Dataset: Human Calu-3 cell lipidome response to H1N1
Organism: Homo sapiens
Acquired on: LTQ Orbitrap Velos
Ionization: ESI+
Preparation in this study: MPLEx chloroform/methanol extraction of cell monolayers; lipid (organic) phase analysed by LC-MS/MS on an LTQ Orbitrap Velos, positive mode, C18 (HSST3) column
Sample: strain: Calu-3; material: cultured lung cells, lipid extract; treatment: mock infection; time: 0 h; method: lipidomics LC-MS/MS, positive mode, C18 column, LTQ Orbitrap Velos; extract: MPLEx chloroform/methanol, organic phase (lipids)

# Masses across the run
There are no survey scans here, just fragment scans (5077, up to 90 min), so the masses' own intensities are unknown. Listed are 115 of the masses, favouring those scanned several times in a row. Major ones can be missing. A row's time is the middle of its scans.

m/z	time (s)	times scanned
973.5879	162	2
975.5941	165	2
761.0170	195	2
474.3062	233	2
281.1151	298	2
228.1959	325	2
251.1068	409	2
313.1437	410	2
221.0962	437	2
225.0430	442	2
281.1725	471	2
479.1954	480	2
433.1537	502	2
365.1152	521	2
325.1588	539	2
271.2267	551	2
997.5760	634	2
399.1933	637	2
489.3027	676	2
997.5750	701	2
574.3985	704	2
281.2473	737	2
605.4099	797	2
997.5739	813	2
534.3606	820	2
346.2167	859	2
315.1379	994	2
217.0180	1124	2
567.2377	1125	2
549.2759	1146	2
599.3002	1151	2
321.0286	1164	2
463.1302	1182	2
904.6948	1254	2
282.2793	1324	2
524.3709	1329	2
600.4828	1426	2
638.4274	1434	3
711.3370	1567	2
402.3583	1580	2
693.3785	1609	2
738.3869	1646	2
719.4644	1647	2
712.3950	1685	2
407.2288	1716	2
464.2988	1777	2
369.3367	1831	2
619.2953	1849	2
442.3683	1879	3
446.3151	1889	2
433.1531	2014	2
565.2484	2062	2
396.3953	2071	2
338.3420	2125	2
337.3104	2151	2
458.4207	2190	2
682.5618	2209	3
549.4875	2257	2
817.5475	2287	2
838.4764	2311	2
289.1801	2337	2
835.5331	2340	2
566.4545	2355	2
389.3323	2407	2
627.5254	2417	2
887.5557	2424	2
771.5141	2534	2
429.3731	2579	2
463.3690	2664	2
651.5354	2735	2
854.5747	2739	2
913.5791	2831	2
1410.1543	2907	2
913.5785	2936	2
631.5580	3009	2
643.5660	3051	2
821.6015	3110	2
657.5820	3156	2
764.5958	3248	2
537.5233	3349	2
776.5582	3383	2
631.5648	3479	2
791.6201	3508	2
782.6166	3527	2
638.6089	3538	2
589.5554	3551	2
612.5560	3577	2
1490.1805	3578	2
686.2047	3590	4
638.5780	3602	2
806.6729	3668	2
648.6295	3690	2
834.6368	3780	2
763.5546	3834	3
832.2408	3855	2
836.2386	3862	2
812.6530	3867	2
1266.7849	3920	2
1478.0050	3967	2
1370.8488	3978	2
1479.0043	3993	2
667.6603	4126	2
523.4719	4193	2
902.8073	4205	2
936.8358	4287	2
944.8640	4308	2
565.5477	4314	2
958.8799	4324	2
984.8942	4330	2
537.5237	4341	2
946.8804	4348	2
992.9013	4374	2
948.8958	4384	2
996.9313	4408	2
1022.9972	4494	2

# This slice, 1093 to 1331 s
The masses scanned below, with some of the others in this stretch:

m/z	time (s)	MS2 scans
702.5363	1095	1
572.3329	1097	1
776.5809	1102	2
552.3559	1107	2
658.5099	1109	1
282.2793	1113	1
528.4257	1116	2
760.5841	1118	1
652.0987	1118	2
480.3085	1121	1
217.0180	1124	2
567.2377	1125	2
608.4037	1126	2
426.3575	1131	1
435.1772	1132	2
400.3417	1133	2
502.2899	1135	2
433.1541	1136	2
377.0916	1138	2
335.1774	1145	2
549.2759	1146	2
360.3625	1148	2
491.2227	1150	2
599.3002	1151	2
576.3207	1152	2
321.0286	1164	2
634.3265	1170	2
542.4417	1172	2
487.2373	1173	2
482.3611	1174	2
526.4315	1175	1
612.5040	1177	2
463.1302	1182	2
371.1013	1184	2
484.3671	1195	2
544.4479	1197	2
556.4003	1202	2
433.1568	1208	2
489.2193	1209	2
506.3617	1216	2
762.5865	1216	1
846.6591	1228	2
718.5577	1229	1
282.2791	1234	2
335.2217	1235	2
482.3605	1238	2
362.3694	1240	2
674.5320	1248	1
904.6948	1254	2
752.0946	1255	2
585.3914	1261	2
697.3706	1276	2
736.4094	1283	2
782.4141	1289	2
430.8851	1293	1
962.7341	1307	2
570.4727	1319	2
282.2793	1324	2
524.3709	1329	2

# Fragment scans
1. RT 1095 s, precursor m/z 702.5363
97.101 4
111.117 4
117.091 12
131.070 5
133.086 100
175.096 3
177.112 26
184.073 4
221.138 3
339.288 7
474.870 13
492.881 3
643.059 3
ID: Likely formula C35H72O12 ([M+NH4]+, ion C35H76NO12+). Class: Organooxygen compounds.
Possible structures for C35H72O12 [M+NH4]+ (probability): CCCCCCCCCCCCCOCCOCCOCCOCCOCCOCCOCCOCCOCCOCCOCCO, p=13%; CC(C)CCCCCCCCCCOCCOCCOCCOCCOCCOCCOCCOCCOCCOCCOCCO, p=11%; something else, p=76%
Peaks: 117.091: C6H13O2+; 131.070: C6H11O3+; 133.086: C6H13O3+; 177.112: C8H17O4+; 339.288: C21H39O3+

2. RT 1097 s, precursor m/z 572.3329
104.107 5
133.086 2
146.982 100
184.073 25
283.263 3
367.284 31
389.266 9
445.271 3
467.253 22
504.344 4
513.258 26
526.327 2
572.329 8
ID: Likely formula C27H52NO8P ([M+Na]+, ion C27H52NNaO8P+). Class: Glycerophospholipids.
Possible structures for C27H52NO8P [M+Na]+ (probability): CCCCCCCCC=CCCCCCCCC(=O)OCC(COP(=O)([O-])OCC[N+](C)(C)C)OC=O, p=10%; something else, p=90%
Peaks: 104.107: C5H14NO+; 146.982: C2H5NaO4P+; 367.284: C22H39O4+; 389.266: C22H38NaO4+; 467.253: C23H41NaO6P+; 513.258: C24H43NaO8P+; 572.329: C27H52NNaO8P+ precursor

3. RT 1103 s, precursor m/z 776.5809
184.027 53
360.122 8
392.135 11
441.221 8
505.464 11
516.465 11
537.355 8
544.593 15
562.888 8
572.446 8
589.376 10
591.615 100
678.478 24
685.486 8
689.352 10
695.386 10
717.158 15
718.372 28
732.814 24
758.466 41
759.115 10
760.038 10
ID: Tentative composition C42H83NO9P+. A better scan would help confirm this.

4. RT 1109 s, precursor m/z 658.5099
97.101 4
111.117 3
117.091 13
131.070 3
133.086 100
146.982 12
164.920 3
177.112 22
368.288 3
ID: Likely formula C33H68O11 ([M+NH4]+, ion C33H72NO11+). Class: Organooxygen compounds.
Possible structures for C33H68O11 [M+NH4]+ (probability): CC(C)CCCCCCCCCCOCCOCCOCCOCCOCCOCCOCCOCCOCCOCCO, p=24%; C13-Alcohol-10-ethoxylate, CCCCCCCCCCCCCOCCOCCOCCOCCOCCOCCOCCOCCOCCOCCO, p=20%; something else, p=56%
Peaks: 97.101: C7H13+; 117.091: C6H13O2+; 133.086: C6H13O3+; 177.112: C8H17O4+

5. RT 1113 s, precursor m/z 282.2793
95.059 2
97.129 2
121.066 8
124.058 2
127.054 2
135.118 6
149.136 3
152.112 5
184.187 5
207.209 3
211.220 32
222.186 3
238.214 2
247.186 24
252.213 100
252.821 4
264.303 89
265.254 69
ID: Tentative composition C18H36NO+.

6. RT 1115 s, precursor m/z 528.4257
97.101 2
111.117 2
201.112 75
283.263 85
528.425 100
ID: The ion is best explained as C30H58NO6+.
Peaks: 201.112: C10H17O4+; 283.263: C18H35O2+; 528.425: C30H58NO6+ precursor

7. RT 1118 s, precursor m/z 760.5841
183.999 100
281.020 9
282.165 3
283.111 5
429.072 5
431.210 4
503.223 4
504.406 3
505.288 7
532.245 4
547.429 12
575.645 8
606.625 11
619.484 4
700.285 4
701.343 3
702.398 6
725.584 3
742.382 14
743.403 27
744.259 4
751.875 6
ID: Tentative composition C42H83NO8P+. A better scan would help confirm this.

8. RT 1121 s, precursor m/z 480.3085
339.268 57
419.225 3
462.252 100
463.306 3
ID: Composition C23H47NO7P+; not identified further. A better scan would help confirm this. Much of the strong signal is not assigned to this ion.

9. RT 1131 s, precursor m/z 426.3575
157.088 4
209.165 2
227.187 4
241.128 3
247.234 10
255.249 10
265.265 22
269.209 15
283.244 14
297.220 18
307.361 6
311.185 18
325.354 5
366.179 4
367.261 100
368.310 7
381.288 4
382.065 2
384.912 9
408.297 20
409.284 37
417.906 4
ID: Composition C25H48NO4+; not identified further. A better scan would help confirm this.

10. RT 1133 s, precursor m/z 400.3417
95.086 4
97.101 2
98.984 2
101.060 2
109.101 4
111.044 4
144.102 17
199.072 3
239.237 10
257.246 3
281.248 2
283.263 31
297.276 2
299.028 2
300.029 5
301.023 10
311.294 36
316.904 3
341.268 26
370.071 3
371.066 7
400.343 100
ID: Composition C23H46NO4+; not identified further.
Peaks: 95.086: C7H11+; 97.101: C7H13+; 101.060: C5H9O2+; 109.101: C8H13+; 111.044: C6H7O2+; 144.102: C7H14NO2+; 239.237: C16H31O+; 257.246: C16H33O2+; 281.248: C18H33O2+; 283.263: C18H35O2+; 311.294: C20H39O2+; 341.268: C20H37O4+; 400.343: C23H46NO4+ precursor

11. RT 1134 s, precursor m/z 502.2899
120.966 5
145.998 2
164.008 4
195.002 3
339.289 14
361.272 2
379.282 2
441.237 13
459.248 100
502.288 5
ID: [M+Na]+ of LPE 18:1, C23H46NO7P; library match, given at the level the spectrum supports. The chain is known only by its carbons and double bonds. Belongs to lysophosphatidylethanolamine.
Peaks: 145.998: C2H6NNaO3P+; 164.008: C2H8NNaO4P+; 195.002: C3H9NaO6P+; 339.289: C21H39O3+; 361.272: C21H38NaO3+; 379.282: C21H40NaO4+; 441.237: C21H39NaO6P+; 459.248: C21H41NaO7P+; 502.288: C23H46NNaO7P+ precursor

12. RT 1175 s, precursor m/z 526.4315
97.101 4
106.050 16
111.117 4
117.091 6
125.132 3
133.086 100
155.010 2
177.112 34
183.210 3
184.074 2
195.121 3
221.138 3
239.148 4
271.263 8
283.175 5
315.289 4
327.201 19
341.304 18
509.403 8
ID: Likely formula C27H56O8 ([M+NH4]+, ion C27H60NO8+). Class: Organooxygen compounds.
Possible structures for C27H56O8 [M+NH4]+ (probability): CCCCCCCCCCCCCOCCOCCOCCOCCOCCOCCOCCO, p=23%; CC(C)CCCCCCCCCCOCCOCCOCCOCCOCCOCCOCCO, p=15%; something else, p=62%
Peaks: 97.101: C7H13+; 117.091: C6H13O2+; 271.263: C17H35O2+; 283.175: C12H27O7+; 327.201: C14H31O8+; 509.403: C27H57O8+

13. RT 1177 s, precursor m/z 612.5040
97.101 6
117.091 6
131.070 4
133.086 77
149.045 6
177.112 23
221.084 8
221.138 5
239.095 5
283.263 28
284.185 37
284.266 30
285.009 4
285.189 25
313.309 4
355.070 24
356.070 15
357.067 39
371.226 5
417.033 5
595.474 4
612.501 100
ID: Composition C32H70NO9+; not identified further.
Peaks: 97.101: C7H13+; 117.091: C6H13O2+; 131.070: C6H11O3+; 149.045: C5H9O5+; 283.263: C18H35O2+; 284.185: C15H26NO4+; 313.309: C20H41O2+; 612.501: C32H70NO9+ precursor

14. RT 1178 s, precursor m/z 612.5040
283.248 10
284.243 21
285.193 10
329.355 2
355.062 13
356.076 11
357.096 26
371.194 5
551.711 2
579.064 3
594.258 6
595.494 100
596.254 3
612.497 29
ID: Composition C32H70NO9+; not identified further. A better scan would help confirm this. Much of the strong signal is not assigned to this ion.

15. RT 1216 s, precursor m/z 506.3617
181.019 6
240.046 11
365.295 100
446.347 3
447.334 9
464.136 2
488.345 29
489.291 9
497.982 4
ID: Tentative composition C26H53NO6P+. A better scan would help confirm this.

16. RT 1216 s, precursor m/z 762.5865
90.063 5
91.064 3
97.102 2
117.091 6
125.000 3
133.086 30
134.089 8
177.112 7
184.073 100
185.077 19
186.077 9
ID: By mass alone: 133.086 C6H13O3+, 117.091 C6H13O2+. Commonly read as 133.086 (polyethylene glycol unit), though other structures fit. No formula scored well. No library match.

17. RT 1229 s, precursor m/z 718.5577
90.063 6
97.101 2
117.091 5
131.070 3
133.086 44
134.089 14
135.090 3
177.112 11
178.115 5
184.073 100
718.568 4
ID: By mass alone: 133.086 C6H13O3+, 117.091 C6H13O2+. Commonly read as 133.086 (polyethylene glycol unit), though other structures fit. No formula scored well. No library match.

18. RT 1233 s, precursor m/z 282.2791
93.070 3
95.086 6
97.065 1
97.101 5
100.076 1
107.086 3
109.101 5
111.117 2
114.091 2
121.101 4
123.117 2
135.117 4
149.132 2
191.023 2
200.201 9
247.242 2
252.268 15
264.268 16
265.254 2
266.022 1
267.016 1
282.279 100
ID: Composition C18H36NO+; not identified further.
Peaks: 93.070: C7H9+; 95.086: C7H11+; 97.065: C6H9O+; 97.101: C7H13+; 100.076: C5H10NO+; 107.086: C8H11+; 109.101: C8H13+; 111.117: C8H15+; 114.091: C6H12NO+; 121.101: C9H13+; 123.117: C9H15+; 135.117: C10H15+; 149.132: C11H17+; 200.201: C12H26NO+; 247.242: C18H31+; 252.268: C17H34N+; 264.268: C18H34N+; 282.279: C18H36NO+ precursor

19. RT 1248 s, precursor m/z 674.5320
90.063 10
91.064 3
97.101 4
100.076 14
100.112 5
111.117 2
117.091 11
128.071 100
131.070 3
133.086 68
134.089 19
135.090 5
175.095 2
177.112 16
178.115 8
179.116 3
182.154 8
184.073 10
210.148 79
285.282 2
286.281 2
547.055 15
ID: By mass alone: 133.086 C6H13O3+, 128.071 C6H10NO2+, 117.091 C6H13O2+, 100.076 C5H10NO+. Commonly read as 133.086 (polyethylene glycol unit), though other structures fit. No formula scored well. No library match.

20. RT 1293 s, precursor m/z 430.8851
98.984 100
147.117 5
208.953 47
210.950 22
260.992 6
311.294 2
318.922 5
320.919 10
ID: Reads as inorganic or metal-containing ion.

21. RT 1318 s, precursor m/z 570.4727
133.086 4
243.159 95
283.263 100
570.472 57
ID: Precursor ion composition C33H64NO6+; no structure assigned.
Peaks: 243.159: C13H23O4+; 283.263: C18H35O2+; 570.472: C33H64NO6+ precursor

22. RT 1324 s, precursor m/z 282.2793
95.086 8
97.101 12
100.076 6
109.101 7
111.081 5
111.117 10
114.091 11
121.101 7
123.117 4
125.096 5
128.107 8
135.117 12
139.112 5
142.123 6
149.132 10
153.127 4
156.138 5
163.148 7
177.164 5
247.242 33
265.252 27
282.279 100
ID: FA 18:1 amide, C18H35NO, [M+H]+ (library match). The chain is known only by its carbons and double bonds. (fatty acid amide).
Peaks: 95.086: C7H11+; 97.101: C7H13+; 100.076: C5H10NO+; 109.101: C8H13+; 111.081: C7H11O+; 111.117: C8H15+; 114.091: C6H12NO+; 121.101: C9H13+; 123.117: C9H15+; 125.096: C8H13O+; 128.107: C7H14NO+; 135.117: C10H15+; 139.112: C9H15O+; 142.123: C8H16NO+; 149.132: C11H17+; 153.127: C10H17O+; 156.138: C9H18NO+; 247.242: C18H31+; 265.252: C18H33O+; 282.279: C18H36NO+ precursor

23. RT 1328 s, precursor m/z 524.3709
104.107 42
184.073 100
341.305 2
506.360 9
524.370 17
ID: lysophosphatidylcholine; LPC 18:0; C26H54NO7P; [M+H]+.
Peaks: 104.107: C5H14NO+; 184.073: C5H15NO4P+; 506.360: C26H53NO6P+; 524.370: C26H55NO7P+ precursor

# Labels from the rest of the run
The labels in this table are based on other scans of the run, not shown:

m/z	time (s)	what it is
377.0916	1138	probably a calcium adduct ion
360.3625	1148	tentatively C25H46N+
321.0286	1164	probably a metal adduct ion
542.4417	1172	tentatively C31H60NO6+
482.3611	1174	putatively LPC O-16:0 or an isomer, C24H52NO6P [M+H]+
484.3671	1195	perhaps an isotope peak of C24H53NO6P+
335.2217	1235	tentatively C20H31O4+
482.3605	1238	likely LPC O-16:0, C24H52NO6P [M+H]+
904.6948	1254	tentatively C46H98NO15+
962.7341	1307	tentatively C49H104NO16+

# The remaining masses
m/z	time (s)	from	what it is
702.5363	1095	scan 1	probably C35H72O12 [M+NH4]+
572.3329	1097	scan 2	probably C27H52NO8P [M+Na]+
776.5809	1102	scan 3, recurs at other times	tentatively C42H83NO9P+ (perhaps background, or a peak's tail)
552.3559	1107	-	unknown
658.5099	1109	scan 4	probably C33H68O11 [M+NH4]+
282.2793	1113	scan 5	tentatively C18H36NO+
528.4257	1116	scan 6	C30H58NO6+
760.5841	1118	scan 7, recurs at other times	tentatively C42H83NO8P+ (perhaps background, or a peak's tail)
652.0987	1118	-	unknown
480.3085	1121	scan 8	probably C23H47NO7P+ (the spectrum may be mixed)
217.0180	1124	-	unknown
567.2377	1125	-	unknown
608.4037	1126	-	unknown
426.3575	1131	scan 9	probably C25H48NO4+
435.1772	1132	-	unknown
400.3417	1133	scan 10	C23H46NO4+
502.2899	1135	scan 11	putatively LPE 18:1, C23H46NO7P [M+Na]+
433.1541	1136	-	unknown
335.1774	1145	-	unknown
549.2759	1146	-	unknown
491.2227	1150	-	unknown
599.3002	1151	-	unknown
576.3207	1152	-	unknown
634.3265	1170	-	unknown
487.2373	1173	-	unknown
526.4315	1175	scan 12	probably C27H56O8 [M+NH4]+
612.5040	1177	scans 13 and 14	C32H70NO9+
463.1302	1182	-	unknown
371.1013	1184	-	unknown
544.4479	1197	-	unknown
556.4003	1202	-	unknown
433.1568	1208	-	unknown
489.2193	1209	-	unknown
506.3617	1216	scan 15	tentatively C26H53NO6P+
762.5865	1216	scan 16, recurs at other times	unknown (perhaps background, or a peak's tail)
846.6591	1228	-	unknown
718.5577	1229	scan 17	unknown
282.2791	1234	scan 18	C18H36NO+
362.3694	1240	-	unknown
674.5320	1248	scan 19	unknown
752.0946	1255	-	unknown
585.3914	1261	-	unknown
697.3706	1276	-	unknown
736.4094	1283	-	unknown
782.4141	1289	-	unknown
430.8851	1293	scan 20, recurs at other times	probably an inorganic or metal-containing ion (perhaps background, or a peak's tail)
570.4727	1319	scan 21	C33H64NO6+
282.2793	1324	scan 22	putatively FA 18:1 amide, C18H35NO [M+H]+, usually a lab contaminant
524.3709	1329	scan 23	LPC 18:0, C26H54NO7P [M+H]+